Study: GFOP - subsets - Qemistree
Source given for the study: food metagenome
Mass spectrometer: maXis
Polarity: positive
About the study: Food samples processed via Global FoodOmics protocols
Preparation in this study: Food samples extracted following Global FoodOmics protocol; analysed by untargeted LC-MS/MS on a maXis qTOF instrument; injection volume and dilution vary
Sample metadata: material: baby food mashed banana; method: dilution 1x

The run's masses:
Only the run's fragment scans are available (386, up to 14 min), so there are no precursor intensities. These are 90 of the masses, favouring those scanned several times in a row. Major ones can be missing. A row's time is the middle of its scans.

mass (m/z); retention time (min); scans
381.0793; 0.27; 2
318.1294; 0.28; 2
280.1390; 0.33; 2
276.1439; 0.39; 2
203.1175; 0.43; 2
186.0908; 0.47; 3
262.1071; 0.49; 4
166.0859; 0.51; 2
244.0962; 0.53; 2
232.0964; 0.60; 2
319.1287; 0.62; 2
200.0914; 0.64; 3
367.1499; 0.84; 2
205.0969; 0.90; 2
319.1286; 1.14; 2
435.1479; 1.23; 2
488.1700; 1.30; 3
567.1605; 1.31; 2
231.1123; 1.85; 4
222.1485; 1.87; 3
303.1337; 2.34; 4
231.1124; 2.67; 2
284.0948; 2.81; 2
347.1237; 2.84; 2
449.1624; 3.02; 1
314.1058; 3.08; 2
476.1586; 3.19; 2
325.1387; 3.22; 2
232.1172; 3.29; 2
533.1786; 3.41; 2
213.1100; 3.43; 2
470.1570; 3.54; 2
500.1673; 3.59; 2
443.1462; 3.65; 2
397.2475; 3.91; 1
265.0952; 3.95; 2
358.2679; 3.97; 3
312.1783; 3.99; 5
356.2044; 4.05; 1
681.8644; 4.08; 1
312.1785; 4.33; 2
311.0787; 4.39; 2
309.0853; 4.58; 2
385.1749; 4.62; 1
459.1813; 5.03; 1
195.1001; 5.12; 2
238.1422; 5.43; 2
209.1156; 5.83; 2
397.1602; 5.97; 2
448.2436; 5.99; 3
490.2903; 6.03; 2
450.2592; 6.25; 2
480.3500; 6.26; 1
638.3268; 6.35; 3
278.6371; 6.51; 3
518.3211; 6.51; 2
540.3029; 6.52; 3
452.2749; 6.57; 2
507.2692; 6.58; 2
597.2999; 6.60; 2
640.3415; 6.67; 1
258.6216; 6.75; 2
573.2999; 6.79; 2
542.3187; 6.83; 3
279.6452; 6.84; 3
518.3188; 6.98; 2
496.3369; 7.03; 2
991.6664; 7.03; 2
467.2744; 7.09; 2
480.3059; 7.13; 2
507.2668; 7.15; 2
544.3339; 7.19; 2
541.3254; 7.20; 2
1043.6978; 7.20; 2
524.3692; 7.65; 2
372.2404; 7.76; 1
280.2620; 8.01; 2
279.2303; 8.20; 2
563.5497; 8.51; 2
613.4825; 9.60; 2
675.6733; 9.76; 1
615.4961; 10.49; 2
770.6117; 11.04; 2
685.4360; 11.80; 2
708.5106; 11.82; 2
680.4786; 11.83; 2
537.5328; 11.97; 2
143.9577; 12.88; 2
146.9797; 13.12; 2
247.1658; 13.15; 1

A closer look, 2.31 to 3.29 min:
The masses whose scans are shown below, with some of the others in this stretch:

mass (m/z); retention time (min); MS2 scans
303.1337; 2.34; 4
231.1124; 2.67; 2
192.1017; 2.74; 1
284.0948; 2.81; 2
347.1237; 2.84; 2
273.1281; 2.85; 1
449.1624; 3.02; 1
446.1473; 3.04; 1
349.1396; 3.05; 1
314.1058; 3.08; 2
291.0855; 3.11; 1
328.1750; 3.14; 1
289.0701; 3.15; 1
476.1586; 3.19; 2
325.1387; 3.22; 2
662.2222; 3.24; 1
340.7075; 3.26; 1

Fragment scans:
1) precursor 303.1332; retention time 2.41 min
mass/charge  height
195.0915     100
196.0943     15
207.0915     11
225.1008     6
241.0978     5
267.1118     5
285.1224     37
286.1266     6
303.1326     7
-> [M+H]+ of C16H18N2O4; best candidate, uncertain: Aspergillspin B, OCC(O)C(O)CC(O)c1nccc2c1[nH]c1ccccc12. Confidence 0.63. Class: Harmala alkaloids.
Chance of each structure for C16H18N2O4 [M+H]+:
  Aspergillspin B, OCC(O)C(O)CC(O)c1nccc2c1[nH]c1ccccc12 (63%)
  none of these (37%)
Peak formulas, by exact mass:
  195.0915 = C13H11N2+
  207.0915 = C14H11N2+
  225.1008 = C14H13N2O+ loss of C2H6O3
  267.1118 = C16H15N2O2+ loss of 2 H2O
  285.1224 = C16H17N2O3+ loss of H2O
  303.1326 = precursor

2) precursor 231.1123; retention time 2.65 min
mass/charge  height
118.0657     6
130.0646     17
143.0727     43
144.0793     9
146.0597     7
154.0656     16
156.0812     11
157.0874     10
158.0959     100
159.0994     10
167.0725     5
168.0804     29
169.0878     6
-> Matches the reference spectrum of Tetrahydroharman-3-carboxylic acid. Formula C13H14N2O2, ion [M+H]+, structure CC1NC(C(=O)O)Cc2c1[nH]c1ccccc21.
Peak formulas, by exact mass:
  118.0657 = C8H8N+
  130.0646 = C9H8N+ indolylmethyl (quinolinium)
  143.0727 = C10H9N+•
  144.0793 = C10H10N+ loss of C3H5NO2
  146.0597 = C9H8NO+ loss of C4H7NO
  156.0812 = C11H10N+ loss of C2H5NO2
  157.0874 = C11H11N+•
  158.0959 = C11H12N+ loss of C2H3NO2
  168.0804 = C12H10N+ loss of CH5NO2

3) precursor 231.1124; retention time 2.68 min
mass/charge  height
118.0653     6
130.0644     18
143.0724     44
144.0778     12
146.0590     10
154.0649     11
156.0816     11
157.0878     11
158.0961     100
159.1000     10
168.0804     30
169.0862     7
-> Putatively Tetrahydroharman-3-carboxylic acid (C13H14N2O2, [M+H]+): CC1NC(C(=O)O)Cc2c1[nH]c1ccccc21.
Peak formulas, by exact mass:
  118.0653 = C8H8N+
  130.0644 = C9H8N+ indolylmethyl (quinolinium)
  143.0724 = C10H9N+•
  146.0590 = C9H8NO+ loss of C4H7NO
  154.0649 = C11H8N+ loss of C2H7NO2
  157.0878 = C11H11N+•
  158.0961 = C11H12N+ loss of C2H3NO2
  168.0804 = C12H10N+ loss of CH5NO2

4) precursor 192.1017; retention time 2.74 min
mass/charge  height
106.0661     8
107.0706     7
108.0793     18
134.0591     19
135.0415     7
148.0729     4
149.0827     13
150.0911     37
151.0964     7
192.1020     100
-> Composition C11H14NO2+; not identified further. Confidence 1.00.
Peak formulas, by exact mass:
  108.0793 = C7H10N+ loss of C4H4O2
  134.0591 = C8H8NO+ loss of C3H6O
  149.0827 = C9H11NO+•
  150.0911 = C9H12NO+ loss of C2H2O
  192.1020 = precursor

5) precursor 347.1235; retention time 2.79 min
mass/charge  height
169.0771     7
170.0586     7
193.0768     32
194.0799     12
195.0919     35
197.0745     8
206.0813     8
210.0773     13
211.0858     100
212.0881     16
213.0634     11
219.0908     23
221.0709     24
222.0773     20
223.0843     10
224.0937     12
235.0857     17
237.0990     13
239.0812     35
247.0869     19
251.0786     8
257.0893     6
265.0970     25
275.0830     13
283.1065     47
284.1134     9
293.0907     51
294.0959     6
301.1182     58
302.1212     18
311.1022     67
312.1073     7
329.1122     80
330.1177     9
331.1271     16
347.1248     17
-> Likely formula C17H18N2O6 ([M+H]+, ion C17H19N2O6+). Confidence 0.99.
Chance of each structure for C17H18N2O6 [M+H]+:
  O=C(O)c1cc2c([nH]c3ccccc32)c(C(O)CC(O)C(O)CO)n1 (in silico) (14%)
  none of these (86%)
Peak formulas, by exact mass:
  170.0586 = C11H8NO+
  195.0919 = C13H11N2+
  197.0745 = C5H13N2O6+
  206.0813 = C11H12NO3+
  210.0773 = C13H10N2O+•
  211.0858 = C13H11N2O+
  213.0634 = C12H9N2O2+
  219.0908 = C15H11N2+
  221.0709 = C14H9N2O+
  222.0773 = C14H10N2O+•
  223.0843 = C14H11N2O+
  224.0937 = C14H12N2O+•
  235.0857 = C15H11N2O+
  237.0990 = C12H15NO4+•
  239.0812 = C14H11N2O2+
  247.0869 = C16H11N2O+
  251.0786 = C15H11N2O2+
  257.0893 = C14H13N2O3+ loss of C3H6O3
  265.0970 = C16H13N2O2+
  283.1065 = C16H15N2O3+ loss of CH2O2 + H2O
  293.0907 = C17H13N2O3+ loss of 3 H2O
  301.1182 = C16H17N2O4+ loss of CH2O2
  311.1022 = C17H15N2O4+ loss of 2 H2O
  329.1122 = C17H17N2O5+ loss of H2O
  347.1248 = precursor

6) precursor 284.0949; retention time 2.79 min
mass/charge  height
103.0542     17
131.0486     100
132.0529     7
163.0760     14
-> Composition C13H18NO4S+; not identified further. Confidence 1.00. Class: Carboxylic acids and derivatives.
Peak formulas, by exact mass:
  103.0542 = C8H7+
  131.0486 = C9H7O+

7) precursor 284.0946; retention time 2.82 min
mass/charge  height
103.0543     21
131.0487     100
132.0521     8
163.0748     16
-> Composition C13H18NO4S+; not identified further. Confidence 1.00.
Peak formulas, by exact mass:
  103.0543 = C8H7+
  131.0487 = C9H7O+
  163.0748 = C10H11O2+

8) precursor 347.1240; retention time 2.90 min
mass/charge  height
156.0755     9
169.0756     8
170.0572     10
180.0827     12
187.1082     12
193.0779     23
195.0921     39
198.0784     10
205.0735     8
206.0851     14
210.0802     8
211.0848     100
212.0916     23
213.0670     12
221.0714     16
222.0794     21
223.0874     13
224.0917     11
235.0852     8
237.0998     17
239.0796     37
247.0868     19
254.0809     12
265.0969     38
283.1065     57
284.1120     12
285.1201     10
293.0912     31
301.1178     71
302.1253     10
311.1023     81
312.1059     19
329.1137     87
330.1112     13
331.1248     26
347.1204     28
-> Likely formula C17H18N2O6 ([M+H]+, ion C17H19N2O6+). Confidence 0.97.
Chance of each structure for C17H18N2O6 [M+H]+:
  O=C(O)c1cc2c([nH]c3ccccc32)c(C(O)CC(O)C(O)CO)n1 (in silico) (14%)
  none of these (86%)
Peak formulas, by exact mass:
  169.0756 = C11H9N2+
  195.0921 = C13H11N2+
  198.0784 = C12H10N2O+•
  205.0735 = C14H9N2+
  211.0848 = C13H11N2O+
  212.0916 = C10H14NO4+
  221.0714 = C14H9N2O+
  224.0917 = C11H14NO4+
  235.0852 = C15H11N2O+
  237.0998 = C15H13N2O+
  239.0796 = C14H11N2O2+
  247.0868 = C16H11N2O+
  254.0809 = C15H12NO3+ loss of C2H7NO3
  265.0969 = C16H13N2O2+
  283.1065 = C16H15N2O3+ loss of CH2O2 + H2O
  285.1201 = C16H17N2O3+ loss of CH2O3
  293.0912 = C17H13N2O3+ loss of 3 H2O
  301.1178 = C16H17N2O4+ loss of CH2O2
  302.1253 = C16H18N2O4+•
  311.1023 = C17H15N2O4+ loss of 2 H2O
  329.1137 = C17H17N2O5+ loss of H2O
  347.1204 = precursor

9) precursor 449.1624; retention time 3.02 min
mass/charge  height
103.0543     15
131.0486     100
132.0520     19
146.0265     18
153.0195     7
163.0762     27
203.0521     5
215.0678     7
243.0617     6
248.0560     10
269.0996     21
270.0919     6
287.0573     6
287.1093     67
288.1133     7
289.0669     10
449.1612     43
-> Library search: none. Candidate ion formulas, none certain: C24H25N4O3S+, score 0.16. Neutral losses: C6H10O5 to 287.1093, C6H12O6 to 269.0996. By mass alone: 103.0543 C8H7+.

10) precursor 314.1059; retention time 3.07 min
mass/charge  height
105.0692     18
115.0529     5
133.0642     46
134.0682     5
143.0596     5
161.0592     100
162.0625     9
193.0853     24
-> Composition C14H20NO5S+; not identified further. Confidence 0.99.
Peak formulas, by exact mass:
  105.0692 = C8H9+
  115.0529 = C9H7+
  133.0642 = C9H9O+
  161.0592 = C10H9O2+
  193.0853 = C11H13O3+

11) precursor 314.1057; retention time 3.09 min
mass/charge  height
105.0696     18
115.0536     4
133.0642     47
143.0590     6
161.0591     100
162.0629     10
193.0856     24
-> Composition C14H20NO5S+; not identified further. Confidence 0.99.
Peak formulas, by exact mass:
  105.0696 = C8H9+
  115.0536 = C9H7+
  133.0642 = C9H9O+
  161.0591 = C10H9O2+
  193.0856 = C11H13O3+

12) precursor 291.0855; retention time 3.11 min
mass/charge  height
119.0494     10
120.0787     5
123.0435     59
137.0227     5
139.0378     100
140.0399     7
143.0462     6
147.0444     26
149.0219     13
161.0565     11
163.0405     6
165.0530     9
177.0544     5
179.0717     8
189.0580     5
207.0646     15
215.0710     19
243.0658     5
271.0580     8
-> Level 2: epicatechin | C15H14O6 | [M+H]+ | Oc1cc(O)c2c(c1)OC(c1ccc(O)c(O)c1)C(O)C2 Alternative with the same formula: 3`,4,4`,5,7-Pentahydroxyflavan (Oc1cc(O)c2c(c1)OC(c1ccc(O)c(O)c1)CC2O).
Peak formulas, by exact mass:
  119.0494 = C8H7O+
  123.0435 = C7H7O2+
  137.0227 = C7H5O3+
  139.0378 = C7H7O3+
  147.0444 = C9H7O2+
  165.0530 = C9H9O3+
  177.0544 = C10H9O3+
  207.0646 = C11H11O4+ loss of C4H4O2

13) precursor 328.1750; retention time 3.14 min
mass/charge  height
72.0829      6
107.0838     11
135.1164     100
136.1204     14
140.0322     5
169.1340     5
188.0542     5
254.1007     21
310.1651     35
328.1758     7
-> Likely formula C16H25NO6 ([M+H]+, ion C16H26NO6+). Confidence 0.86.
Peak formulas, by exact mass:
  107.0838 = C8H11+
  135.1164 = C10H15+
  188.0542 = C7H10NO5+
  254.1007 = C12H16NO5+ loss of C4H10O
  310.1651 = C16H24NO5+ loss of H2O
  328.1758 = precursor

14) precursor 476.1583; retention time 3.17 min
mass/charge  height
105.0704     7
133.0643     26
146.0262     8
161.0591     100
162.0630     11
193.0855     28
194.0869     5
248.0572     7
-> Tentative composition C20H30NO10S+. Confidence 0.69.
Peak formulas, by exact mass:
  105.0704 = C8H9+
  133.0643 = C9H9O+
  161.0591 = C10H9O2+
  193.0855 = C11H13O3+
  248.0572 = C9H14NO5S+

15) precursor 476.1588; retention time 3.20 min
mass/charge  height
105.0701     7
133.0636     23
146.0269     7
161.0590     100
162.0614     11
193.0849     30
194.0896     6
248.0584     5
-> Tentative composition C20H30NO10S+. Confidence 0.69.
Peak formulas, by exact mass:
  105.0701 = C8H9+
  133.0636 = C9H9O+
  161.0590 = C10H9O2+
  193.0849 = C11H13O3+

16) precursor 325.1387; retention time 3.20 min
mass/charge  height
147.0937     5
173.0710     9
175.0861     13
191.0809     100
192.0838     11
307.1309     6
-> Likely Quinoxalinedione + 2Methyl +, Cc1cc2[nH]c(=O)c(=O)n(CC(O)C(O)C(O)CO)c2cc1C (C15H20N2O6, [M+H]+). Confidence 0.78.
Chance of each structure for C15H20N2O6 [M+H]+:
  Quinoxalinedione + 2Methyl +, Cc1cc2[nH]c(=O)c(=O)n(CC(O)C(O)C(O)CO)c2cc1C (78%)
  Cc1cc2[nH]c(=O)c(=O)[nH]c2c(CC(O)C(O)C(O)CO)c1C (5%)
  none of these (17%)
Peak formulas, by exact mass:
  173.0710 = C10H9N2O+
  175.0861 = C10H11N2O+
  191.0809 = C10H11N2O2+ from *n1c(=O)c(=O)[nH]c2cc(C)c(C)cc21

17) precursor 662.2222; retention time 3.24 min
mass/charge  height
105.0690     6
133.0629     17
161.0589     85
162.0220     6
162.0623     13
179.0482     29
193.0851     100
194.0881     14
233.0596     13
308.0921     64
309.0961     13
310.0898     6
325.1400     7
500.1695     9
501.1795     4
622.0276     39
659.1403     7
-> Likely formula C27H39N3O14S ([M+H]+, ion C27H40N3O14S+). Confidence 0.82.
Chance of each structure for C27H39N3O14S [M+H]+:
  COc1cc(C=CCSCC(NC(=O)CCC(N)C(=O)O)C(=O)NCC(=O)O)cc(OC)c1OC1OC(CO)C(O)C(O)C1O (in silico) (21%)
  none of these (79%)
Peak formulas, by exact mass:
  105.0690 = C8H9+
  133.0629 = C7H7N3+•
  161.0589 = C10H9O2+
  162.0220 = C5H8NO3S+
  193.0851 = C11H13O3+

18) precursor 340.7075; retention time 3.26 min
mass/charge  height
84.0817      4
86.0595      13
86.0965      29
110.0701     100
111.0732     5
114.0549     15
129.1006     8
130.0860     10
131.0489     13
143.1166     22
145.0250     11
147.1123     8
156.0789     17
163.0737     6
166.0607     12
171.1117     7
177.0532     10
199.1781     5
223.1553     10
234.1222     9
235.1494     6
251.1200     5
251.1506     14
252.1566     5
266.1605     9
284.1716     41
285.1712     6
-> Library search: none. No confident formula. By mass alone: 114.0549 C5H8NO2+, 110.0701 C5H8N3+, 86.0965 C5H12N+, 86.0595 C4H8NO+. Possible markers: 110.0701 (histidine immonium), 86.0965 (leucine or isoleucine immonium).

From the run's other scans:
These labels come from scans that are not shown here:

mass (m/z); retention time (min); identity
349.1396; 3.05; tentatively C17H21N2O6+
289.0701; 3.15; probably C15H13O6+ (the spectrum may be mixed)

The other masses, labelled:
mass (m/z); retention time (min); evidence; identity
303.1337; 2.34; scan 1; tentatively Aspergillspin B, C16H18N2O4 [M+H]+
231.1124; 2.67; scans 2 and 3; putatively Tetrahydroharman-3-carboxylic acid, C13H14N2O2 [M+H]+
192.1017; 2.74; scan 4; C11H14NO2+
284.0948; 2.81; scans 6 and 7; C13H18NO4S+
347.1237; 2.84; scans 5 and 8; probably C17H18N2O6 [M+H]+
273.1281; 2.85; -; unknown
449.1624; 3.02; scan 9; unknown
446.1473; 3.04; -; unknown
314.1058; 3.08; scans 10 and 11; C14H20NO5S+
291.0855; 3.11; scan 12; putatively epicatechin or an isomer, C15H14O6 [M+H]+
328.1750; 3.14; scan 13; probably C16H25NO6 [M+H]+
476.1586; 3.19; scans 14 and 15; tentatively C20H30NO10S+
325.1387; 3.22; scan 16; likely Quinoxalinedione + 2Methyl +, C15H20N2O6 [M+H]+
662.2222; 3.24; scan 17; probably C27H39N3O14S [M+H]+
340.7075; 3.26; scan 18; unknown